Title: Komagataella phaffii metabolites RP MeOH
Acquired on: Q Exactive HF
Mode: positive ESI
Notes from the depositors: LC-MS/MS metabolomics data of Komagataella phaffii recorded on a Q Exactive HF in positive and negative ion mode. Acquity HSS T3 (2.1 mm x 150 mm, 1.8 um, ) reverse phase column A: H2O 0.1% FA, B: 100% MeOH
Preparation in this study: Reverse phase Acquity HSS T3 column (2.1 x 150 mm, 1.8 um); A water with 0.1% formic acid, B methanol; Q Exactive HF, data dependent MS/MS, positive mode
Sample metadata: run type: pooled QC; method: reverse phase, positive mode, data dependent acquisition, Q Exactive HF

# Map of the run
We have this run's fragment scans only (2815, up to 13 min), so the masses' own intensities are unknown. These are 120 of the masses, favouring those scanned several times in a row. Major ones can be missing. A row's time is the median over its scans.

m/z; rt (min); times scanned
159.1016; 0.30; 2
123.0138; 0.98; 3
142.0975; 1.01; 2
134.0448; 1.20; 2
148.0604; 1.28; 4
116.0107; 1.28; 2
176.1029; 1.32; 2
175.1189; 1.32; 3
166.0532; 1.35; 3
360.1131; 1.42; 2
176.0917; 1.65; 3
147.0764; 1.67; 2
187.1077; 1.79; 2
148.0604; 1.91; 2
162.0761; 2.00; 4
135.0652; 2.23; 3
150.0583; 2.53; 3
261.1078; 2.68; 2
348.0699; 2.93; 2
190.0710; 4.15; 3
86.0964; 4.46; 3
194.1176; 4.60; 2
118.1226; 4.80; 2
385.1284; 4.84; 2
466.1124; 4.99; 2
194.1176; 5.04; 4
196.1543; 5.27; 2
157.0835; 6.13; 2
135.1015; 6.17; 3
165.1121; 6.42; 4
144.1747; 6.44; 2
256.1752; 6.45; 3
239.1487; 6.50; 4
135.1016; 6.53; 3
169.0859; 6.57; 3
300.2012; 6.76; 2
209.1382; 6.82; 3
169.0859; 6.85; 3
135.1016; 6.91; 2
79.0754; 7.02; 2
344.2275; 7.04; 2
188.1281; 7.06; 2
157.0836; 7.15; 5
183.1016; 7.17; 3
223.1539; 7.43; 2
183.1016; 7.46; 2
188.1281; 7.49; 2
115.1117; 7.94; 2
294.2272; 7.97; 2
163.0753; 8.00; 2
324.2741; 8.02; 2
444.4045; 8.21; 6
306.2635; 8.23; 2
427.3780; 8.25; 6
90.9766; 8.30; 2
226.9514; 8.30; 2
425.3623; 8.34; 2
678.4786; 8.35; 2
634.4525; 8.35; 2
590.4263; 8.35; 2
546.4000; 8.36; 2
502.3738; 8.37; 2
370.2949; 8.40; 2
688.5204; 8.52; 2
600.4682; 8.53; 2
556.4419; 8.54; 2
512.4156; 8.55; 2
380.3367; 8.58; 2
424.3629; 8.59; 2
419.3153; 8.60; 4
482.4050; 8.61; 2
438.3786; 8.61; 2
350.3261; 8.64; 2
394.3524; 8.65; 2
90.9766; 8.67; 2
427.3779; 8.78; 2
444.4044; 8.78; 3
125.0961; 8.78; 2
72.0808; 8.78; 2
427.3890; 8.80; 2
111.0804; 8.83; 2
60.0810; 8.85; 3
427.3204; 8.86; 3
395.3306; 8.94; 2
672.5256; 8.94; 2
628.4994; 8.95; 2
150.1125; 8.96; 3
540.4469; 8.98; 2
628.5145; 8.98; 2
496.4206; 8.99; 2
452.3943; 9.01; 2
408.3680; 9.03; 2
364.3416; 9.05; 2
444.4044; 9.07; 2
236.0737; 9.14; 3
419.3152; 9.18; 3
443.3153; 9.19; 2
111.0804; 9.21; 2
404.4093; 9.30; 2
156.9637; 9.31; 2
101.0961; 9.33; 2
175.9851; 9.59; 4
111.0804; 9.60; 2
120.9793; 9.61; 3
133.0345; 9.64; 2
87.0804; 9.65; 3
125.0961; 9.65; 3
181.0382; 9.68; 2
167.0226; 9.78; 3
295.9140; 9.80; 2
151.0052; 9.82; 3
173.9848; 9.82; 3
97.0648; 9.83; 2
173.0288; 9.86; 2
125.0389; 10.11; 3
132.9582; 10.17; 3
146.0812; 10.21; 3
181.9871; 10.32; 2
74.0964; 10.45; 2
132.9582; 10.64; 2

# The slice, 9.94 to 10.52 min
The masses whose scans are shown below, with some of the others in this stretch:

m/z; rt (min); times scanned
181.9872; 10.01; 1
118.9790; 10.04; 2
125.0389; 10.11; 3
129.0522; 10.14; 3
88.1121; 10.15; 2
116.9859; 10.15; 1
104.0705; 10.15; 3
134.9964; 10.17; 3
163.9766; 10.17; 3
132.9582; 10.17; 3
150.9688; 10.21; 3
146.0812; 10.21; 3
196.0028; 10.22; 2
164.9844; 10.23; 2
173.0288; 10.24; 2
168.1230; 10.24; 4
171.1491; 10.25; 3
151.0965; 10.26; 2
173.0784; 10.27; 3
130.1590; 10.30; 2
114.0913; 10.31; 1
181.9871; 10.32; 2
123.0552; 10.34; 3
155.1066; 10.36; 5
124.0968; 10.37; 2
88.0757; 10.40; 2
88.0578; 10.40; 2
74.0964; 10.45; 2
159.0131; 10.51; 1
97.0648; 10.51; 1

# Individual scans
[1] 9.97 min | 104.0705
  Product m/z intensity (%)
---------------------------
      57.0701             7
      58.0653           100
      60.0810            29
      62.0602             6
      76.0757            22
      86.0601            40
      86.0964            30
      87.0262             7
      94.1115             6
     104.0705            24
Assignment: Ion C4H10NO2+, likely [M+H]+ of C4H9NO2; structure open.
Peaks:
  104.0705 = precursor
  86.0601 = C4H8NO+ loss of H2O
  76.0757 = C3H10NO+ loss of CO
  62.0602 = C2H8NO+ loss of C2H2O
  60.0810 = C3H10N+ loss of CO2
  58.0653 = C3H8N+ loss of CH2O2

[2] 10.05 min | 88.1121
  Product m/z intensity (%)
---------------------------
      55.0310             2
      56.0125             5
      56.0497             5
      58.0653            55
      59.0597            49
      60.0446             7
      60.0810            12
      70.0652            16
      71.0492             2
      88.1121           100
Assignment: Ion C5H14N+, likely [M+H]+ of C5H13N; structure open.

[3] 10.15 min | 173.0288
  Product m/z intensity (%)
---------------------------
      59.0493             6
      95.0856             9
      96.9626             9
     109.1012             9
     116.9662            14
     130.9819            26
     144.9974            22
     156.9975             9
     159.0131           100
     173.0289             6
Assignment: Likely magnesium adduct ion: MgC4H6N4ONa+.

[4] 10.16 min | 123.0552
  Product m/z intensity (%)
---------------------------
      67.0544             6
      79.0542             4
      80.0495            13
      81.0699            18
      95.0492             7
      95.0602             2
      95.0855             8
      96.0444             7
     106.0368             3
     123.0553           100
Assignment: Ion formula C6H7N2O+; adduct and structure open.

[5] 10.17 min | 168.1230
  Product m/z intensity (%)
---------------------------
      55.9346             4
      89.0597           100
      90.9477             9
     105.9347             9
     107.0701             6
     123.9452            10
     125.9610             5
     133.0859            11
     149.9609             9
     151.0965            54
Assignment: Tentatively Triethylene glycol, OCCOCCOCCO or a related isomer (C6H14O4, [M+NH4]+).
Peaks:
  151.0965 = C6H15O4+ loss of NH3
  133.0859 = C6H13O3+ loss of H2O + NH3
  107.0701 = C4H11O3+ loss of C2H7NO
  89.0597 = C4H9O2+
Ranked candidates for C6H14O4 [M+NH4]+:
  Triethylene glycol, OCCOCCOCCO: 0.48
  other: 0.52

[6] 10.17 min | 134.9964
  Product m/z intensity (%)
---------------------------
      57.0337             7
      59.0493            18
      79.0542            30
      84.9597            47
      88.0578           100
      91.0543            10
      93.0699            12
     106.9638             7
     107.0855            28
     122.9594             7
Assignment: Formula: undetermined. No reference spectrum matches.

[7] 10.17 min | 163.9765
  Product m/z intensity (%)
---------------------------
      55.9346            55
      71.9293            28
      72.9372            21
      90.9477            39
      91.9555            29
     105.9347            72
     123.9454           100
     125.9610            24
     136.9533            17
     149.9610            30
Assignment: Likely inorganic or metal-containing ion.

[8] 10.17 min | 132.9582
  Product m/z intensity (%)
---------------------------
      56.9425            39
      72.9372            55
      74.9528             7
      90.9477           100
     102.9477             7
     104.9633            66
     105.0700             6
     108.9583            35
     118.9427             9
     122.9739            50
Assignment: Likely inorganic or metal-containing ion.

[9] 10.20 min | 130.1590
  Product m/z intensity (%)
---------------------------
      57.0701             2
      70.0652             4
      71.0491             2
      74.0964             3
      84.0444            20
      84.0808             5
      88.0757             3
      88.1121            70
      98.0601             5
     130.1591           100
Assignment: Ion formula C8H20N+; adduct and structure open. A better scan would help confirm this.
Peaks:
  130.1591 = precursor
  88.1121 = C5H14N+ loss of C3H6

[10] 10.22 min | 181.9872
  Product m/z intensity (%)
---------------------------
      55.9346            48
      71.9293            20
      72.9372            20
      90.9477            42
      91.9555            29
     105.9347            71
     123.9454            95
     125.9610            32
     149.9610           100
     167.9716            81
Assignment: Likely inorganic or metal-containing ion.

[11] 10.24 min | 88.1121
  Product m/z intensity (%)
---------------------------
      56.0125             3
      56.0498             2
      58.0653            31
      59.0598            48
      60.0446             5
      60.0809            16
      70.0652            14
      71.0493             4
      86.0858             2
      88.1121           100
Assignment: Ion C5H14N+, likely [M+H]+ of C5H13N; structure open.

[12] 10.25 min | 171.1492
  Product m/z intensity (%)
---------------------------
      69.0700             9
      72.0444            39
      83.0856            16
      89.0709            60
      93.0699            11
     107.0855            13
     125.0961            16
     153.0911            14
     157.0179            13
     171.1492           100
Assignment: Tentatively 3-Cyclohexyl-1,1-dimethylurea, CN(C)C(=O)NC1CCCCC1 (C9H18N2O, [M+H]+).
Peaks:
  171.1492 = precursor
  125.0961 = C8H13O+ loss of CH6N2
  107.0855 = C8H11+
  93.0699 = C7H9+
  89.0709 = C3H9N2O+ loss of C6H10
  83.0856 = C6H11+ loss of C3H8N2O
  72.0444 = C3H6NO+ loss of C6H13N
  69.0700 = C5H9+
Ranked candidates for C9H18N2O [M+H]+:
  3-Cyclohexyl-1,1-dimethylurea, CN(C)C(=O)NC1CCCCC1: 0.52
  N,N,4,4,6-pentamethyl-5,6-dihydro-1,3-oxazin-2-amine, CC1CC(C)(C)N=C(N(C)C)O1: 0.04
  other: 0.44

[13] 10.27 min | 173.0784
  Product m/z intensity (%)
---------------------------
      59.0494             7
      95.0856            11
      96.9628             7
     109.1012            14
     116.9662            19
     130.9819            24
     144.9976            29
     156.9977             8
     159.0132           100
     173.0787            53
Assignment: Ion formula probably C6H14NaO4+. Much of the strong signal is not assigned to this ion.

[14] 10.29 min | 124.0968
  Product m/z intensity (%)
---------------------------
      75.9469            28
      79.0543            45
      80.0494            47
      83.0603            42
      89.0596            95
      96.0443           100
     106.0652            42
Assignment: Ion formula probably C4H14NO3+. A better scan would help confirm this.

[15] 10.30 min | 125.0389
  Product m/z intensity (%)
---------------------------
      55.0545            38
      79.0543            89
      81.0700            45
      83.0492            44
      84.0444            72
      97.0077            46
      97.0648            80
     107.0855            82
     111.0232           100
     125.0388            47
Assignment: Precursor loses C2H4 to 97.0077. Formula: undetermined. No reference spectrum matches.

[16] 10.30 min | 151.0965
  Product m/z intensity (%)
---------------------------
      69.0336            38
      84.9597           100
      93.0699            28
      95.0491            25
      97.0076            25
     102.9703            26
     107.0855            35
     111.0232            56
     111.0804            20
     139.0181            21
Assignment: Ion C6H15O4+, likely [M+H]+ of C6H14O4; structure open. Much of the strong signal is not assigned to this ion.

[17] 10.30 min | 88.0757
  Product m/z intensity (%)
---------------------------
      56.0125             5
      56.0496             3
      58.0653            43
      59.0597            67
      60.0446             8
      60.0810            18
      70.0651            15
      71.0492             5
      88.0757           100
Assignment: Ion C4H10NO+, likely [M+H]+ of C4H9NO; structure open.
Peaks:
  88.0757 = precursor
  71.0492 = C4H7O+ loss of NH3
  70.0651 = C4H8N+ loss of H2O
  60.0810 = C3H10N+ loss of CO
  60.0446 = C2H6NO+ loss of C2H4
  58.0653 = C3H8N+ loss of CH2O
  56.0496 = C3H6N+ loss of CH4O
Ranked candidates for C4H9NO [M+H]+:
  Butyramide, CCCC(N)=O: 0.14
  Isobutyramide, CC(C)C(N)=O: 0.06
  Morpholine, C1COCCN1: 0.05
  3-ethylaziridin-2-ol, CCC1NC1O: 0.04
  other: 0.71

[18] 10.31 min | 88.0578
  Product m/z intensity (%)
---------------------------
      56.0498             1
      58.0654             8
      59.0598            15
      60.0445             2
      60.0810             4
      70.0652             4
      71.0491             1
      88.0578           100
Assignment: Formula: undetermined. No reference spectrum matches.

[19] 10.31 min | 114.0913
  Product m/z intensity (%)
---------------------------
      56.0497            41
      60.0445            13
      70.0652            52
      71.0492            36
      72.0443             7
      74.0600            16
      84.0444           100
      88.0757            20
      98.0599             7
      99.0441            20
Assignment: Ion C6H12NO+, likely [M+H]+ of C6H11NO; structure open.
Peaks:
  98.0599 = C5H8NO+ loss of CH4
  88.0757 = C4H10NO+ loss of C2H2
  84.0444 = C4H6NO+ loss of C2H6
  74.0600 = C3H8NO+ loss of C3H4
  72.0443 = C3H6NO+ loss of C3H6
  71.0492 = C4H7O+ loss of C2H5N
  70.0652 = C4H8N+ loss of C2H4O
  60.0445 = C2H6NO+ loss of C4H6
  56.0497 = C3H6N+ loss of C3H6O

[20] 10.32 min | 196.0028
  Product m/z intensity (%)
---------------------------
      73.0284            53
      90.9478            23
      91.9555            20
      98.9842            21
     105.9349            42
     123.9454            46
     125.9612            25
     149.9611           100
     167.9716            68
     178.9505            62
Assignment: Likely inorganic or metal-containing ion.

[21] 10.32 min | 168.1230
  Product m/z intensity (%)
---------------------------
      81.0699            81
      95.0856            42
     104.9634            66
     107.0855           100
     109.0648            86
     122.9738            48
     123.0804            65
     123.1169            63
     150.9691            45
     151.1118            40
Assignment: Ion formula probably C6H18NO4+. Another ion of the same compound would help confirm this. Much of the strong signal is not assigned to this ion.

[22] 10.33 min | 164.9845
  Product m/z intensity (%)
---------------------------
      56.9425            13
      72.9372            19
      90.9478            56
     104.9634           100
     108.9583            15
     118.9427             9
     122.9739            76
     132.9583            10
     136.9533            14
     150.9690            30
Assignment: Likely iron adduct ion: FeC3H9O4+.

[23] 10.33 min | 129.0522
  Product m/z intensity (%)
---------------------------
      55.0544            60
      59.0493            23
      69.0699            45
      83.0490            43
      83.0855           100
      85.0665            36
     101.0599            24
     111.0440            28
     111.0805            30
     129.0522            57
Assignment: Ion formula probably C4H10NaO3+.

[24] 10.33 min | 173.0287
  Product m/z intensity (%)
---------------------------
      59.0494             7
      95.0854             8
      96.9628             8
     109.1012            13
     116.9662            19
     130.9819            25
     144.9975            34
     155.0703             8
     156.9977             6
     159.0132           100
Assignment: Likely magnesium adduct ion: MgC4H6N4ONa+.

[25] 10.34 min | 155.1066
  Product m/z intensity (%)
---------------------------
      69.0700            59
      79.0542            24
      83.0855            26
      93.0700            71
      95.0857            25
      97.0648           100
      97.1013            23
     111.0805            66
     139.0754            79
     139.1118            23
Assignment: Ion C9H15O2+, likely [M+H]+ of C9H14O2; structure open.
Peaks:
  139.0754 = C8H11O2+ loss of CH4
  111.0805 = C7H11O+ loss of C2H4O
  97.1013 = C7H13+ loss of C2H2O2
  97.0648 = C6H9O+ loss of C3H6O
  95.0857 = C7H11+ loss of C2H4O2
  93.0700 = C7H9+ loss of C2H6O2
  83.0855 = C6H11+ loss of C3H4O2
  79.0542 = C6H7+ loss of C3H8O2
  69.0700 = C5H9+ loss of C4H6O2

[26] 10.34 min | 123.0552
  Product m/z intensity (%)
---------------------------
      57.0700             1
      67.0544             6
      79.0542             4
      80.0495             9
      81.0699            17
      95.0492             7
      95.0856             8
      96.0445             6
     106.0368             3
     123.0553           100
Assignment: Ion C6H7N2O+, likely [M+H]+ of C6H6N2O; structure open.

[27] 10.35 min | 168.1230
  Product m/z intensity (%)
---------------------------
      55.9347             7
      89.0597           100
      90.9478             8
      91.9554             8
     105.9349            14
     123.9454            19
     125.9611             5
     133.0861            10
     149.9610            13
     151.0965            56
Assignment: Tentatively Triethylene glycol, OCCOCCOCCO or a related isomer (C6H14O4, [M+NH4]+). Class: Organooxygen compounds.
Peaks:
  151.0965 = C6H15O4+ loss of NH3
  133.0861 = C6H13O3+ loss of H2O + NH3
  89.0597 = C4H9O2+
Ranked candidates for C6H14O4 [M+NH4]+:
  Triethylene glycol, OCCOCCOCCO: 0.48
  other: 0.52

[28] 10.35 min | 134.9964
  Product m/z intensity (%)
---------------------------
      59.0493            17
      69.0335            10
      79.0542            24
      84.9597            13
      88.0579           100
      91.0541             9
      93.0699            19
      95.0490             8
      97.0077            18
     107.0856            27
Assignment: Formula: undetermined. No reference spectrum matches.

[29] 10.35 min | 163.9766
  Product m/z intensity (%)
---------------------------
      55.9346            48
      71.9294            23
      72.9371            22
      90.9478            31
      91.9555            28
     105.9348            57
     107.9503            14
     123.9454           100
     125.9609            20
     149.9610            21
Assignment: Likely inorganic or metal-containing ion.

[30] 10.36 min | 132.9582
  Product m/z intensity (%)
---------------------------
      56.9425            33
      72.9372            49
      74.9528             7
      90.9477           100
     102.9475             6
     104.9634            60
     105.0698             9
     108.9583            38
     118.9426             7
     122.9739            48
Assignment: Likely inorganic or metal-containing ion.

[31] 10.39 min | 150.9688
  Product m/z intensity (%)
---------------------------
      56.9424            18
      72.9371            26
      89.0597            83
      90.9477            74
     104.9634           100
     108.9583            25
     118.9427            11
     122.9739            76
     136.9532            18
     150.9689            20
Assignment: Likely inorganic or metal-containing ion.

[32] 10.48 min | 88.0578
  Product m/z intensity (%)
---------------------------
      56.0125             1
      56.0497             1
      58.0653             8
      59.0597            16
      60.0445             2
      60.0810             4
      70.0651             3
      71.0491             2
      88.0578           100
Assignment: Formula: undetermined. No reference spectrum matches.

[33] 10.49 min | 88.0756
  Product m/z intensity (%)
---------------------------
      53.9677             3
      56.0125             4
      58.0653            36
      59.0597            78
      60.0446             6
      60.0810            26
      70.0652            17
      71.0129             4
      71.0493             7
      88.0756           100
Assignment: Ion C4H10NO+, likely [M+H]+ of C4H9NO; structure open.
Peaks:
  88.0756 = precursor
  71.0493 = C4H7O+ loss of NH3
  70.0652 = C4H8N+ loss of H2O
  60.0810 = C3H10N+ loss of CO
  60.0446 = C2H6NO+ loss of C2H4
  58.0653 = C3H8N+ loss of CH2O
Ranked candidates for C4H9NO [M+H]+:
  Butyramide, CCCC(N)=O: 0.14
  Isobutyramide, CC(C)C(N)=O: 0.06
  Morpholine, C1COCCN1: 0.05
  3-ethylaziridin-2-ol, CCC1NC1O: 0.04
  other: 0.71

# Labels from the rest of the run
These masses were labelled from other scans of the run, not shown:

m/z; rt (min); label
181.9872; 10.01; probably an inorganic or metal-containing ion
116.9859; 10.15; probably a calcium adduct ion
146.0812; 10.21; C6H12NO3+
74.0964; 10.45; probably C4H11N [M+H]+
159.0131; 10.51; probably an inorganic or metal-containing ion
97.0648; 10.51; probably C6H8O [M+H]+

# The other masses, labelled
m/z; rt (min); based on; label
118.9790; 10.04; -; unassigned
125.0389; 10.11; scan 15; unassigned
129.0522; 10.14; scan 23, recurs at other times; tentatively C4H10NaO3+ (perhaps background, or a peak's tail)
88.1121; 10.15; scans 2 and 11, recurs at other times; probably C5H13N [M+H]+ (perhaps background, or a peak's tail)
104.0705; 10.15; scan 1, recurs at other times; probably C4H9NO2 [M+H]+ (perhaps background, or a peak's tail)
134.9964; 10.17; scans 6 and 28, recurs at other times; unassigned (perhaps background, or a peak's tail)
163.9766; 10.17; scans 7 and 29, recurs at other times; probably an inorganic or metal-containing ion (perhaps background, or a peak's tail)
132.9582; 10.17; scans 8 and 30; probably an inorganic or metal-containing ion
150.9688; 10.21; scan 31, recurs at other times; probably an inorganic or metal-containing ion (perhaps background, or a peak's tail)
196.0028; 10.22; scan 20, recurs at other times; probably an inorganic or metal-containing ion (perhaps background, or a peak's tail)
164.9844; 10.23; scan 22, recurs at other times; probably an iron adduct ion (perhaps background, or a peak's tail)
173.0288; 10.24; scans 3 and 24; probably a magnesium adduct ion
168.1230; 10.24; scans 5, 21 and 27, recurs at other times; tentatively Triethylene glycol or an isomer, C6H14O4 [M+NH4]+, usually a lab contaminant (perhaps background, or a peak's tail)
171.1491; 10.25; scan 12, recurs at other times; tentatively 3-Cyclohexyl-1,1-dimethylurea, C9H18N2O [M+H]+ (perhaps background, or a peak's tail)
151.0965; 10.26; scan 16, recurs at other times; probably C6H14O4 [M+H]+ (the spectrum may be mixed) (perhaps background, or a peak's tail)
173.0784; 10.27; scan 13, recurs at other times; tentatively C6H14NaO4+ (the spectrum may be mixed) (perhaps background, or a peak's tail)
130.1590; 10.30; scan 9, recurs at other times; probably C8H20N+ (perhaps background, or a peak's tail)
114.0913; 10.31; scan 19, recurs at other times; probably C6H11NO [M+H]+ (perhaps background, or a peak's tail)
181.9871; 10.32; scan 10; probably an inorganic or metal-containing ion
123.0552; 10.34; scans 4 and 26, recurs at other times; probably C6H6N2O [M+H]+ (perhaps background, or a peak's tail)
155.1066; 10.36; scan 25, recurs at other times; probably C9H14O2 [M+H]+ (perhaps background, or a peak's tail)
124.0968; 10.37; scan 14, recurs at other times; tentatively C4H14NO3+ (perhaps background, or a peak's tail)
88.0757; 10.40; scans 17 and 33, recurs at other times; probably C4H9NO [M+H]+ (perhaps background, or a peak's tail)
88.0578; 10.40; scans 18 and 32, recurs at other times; unassigned (perhaps background, or a peak's tail)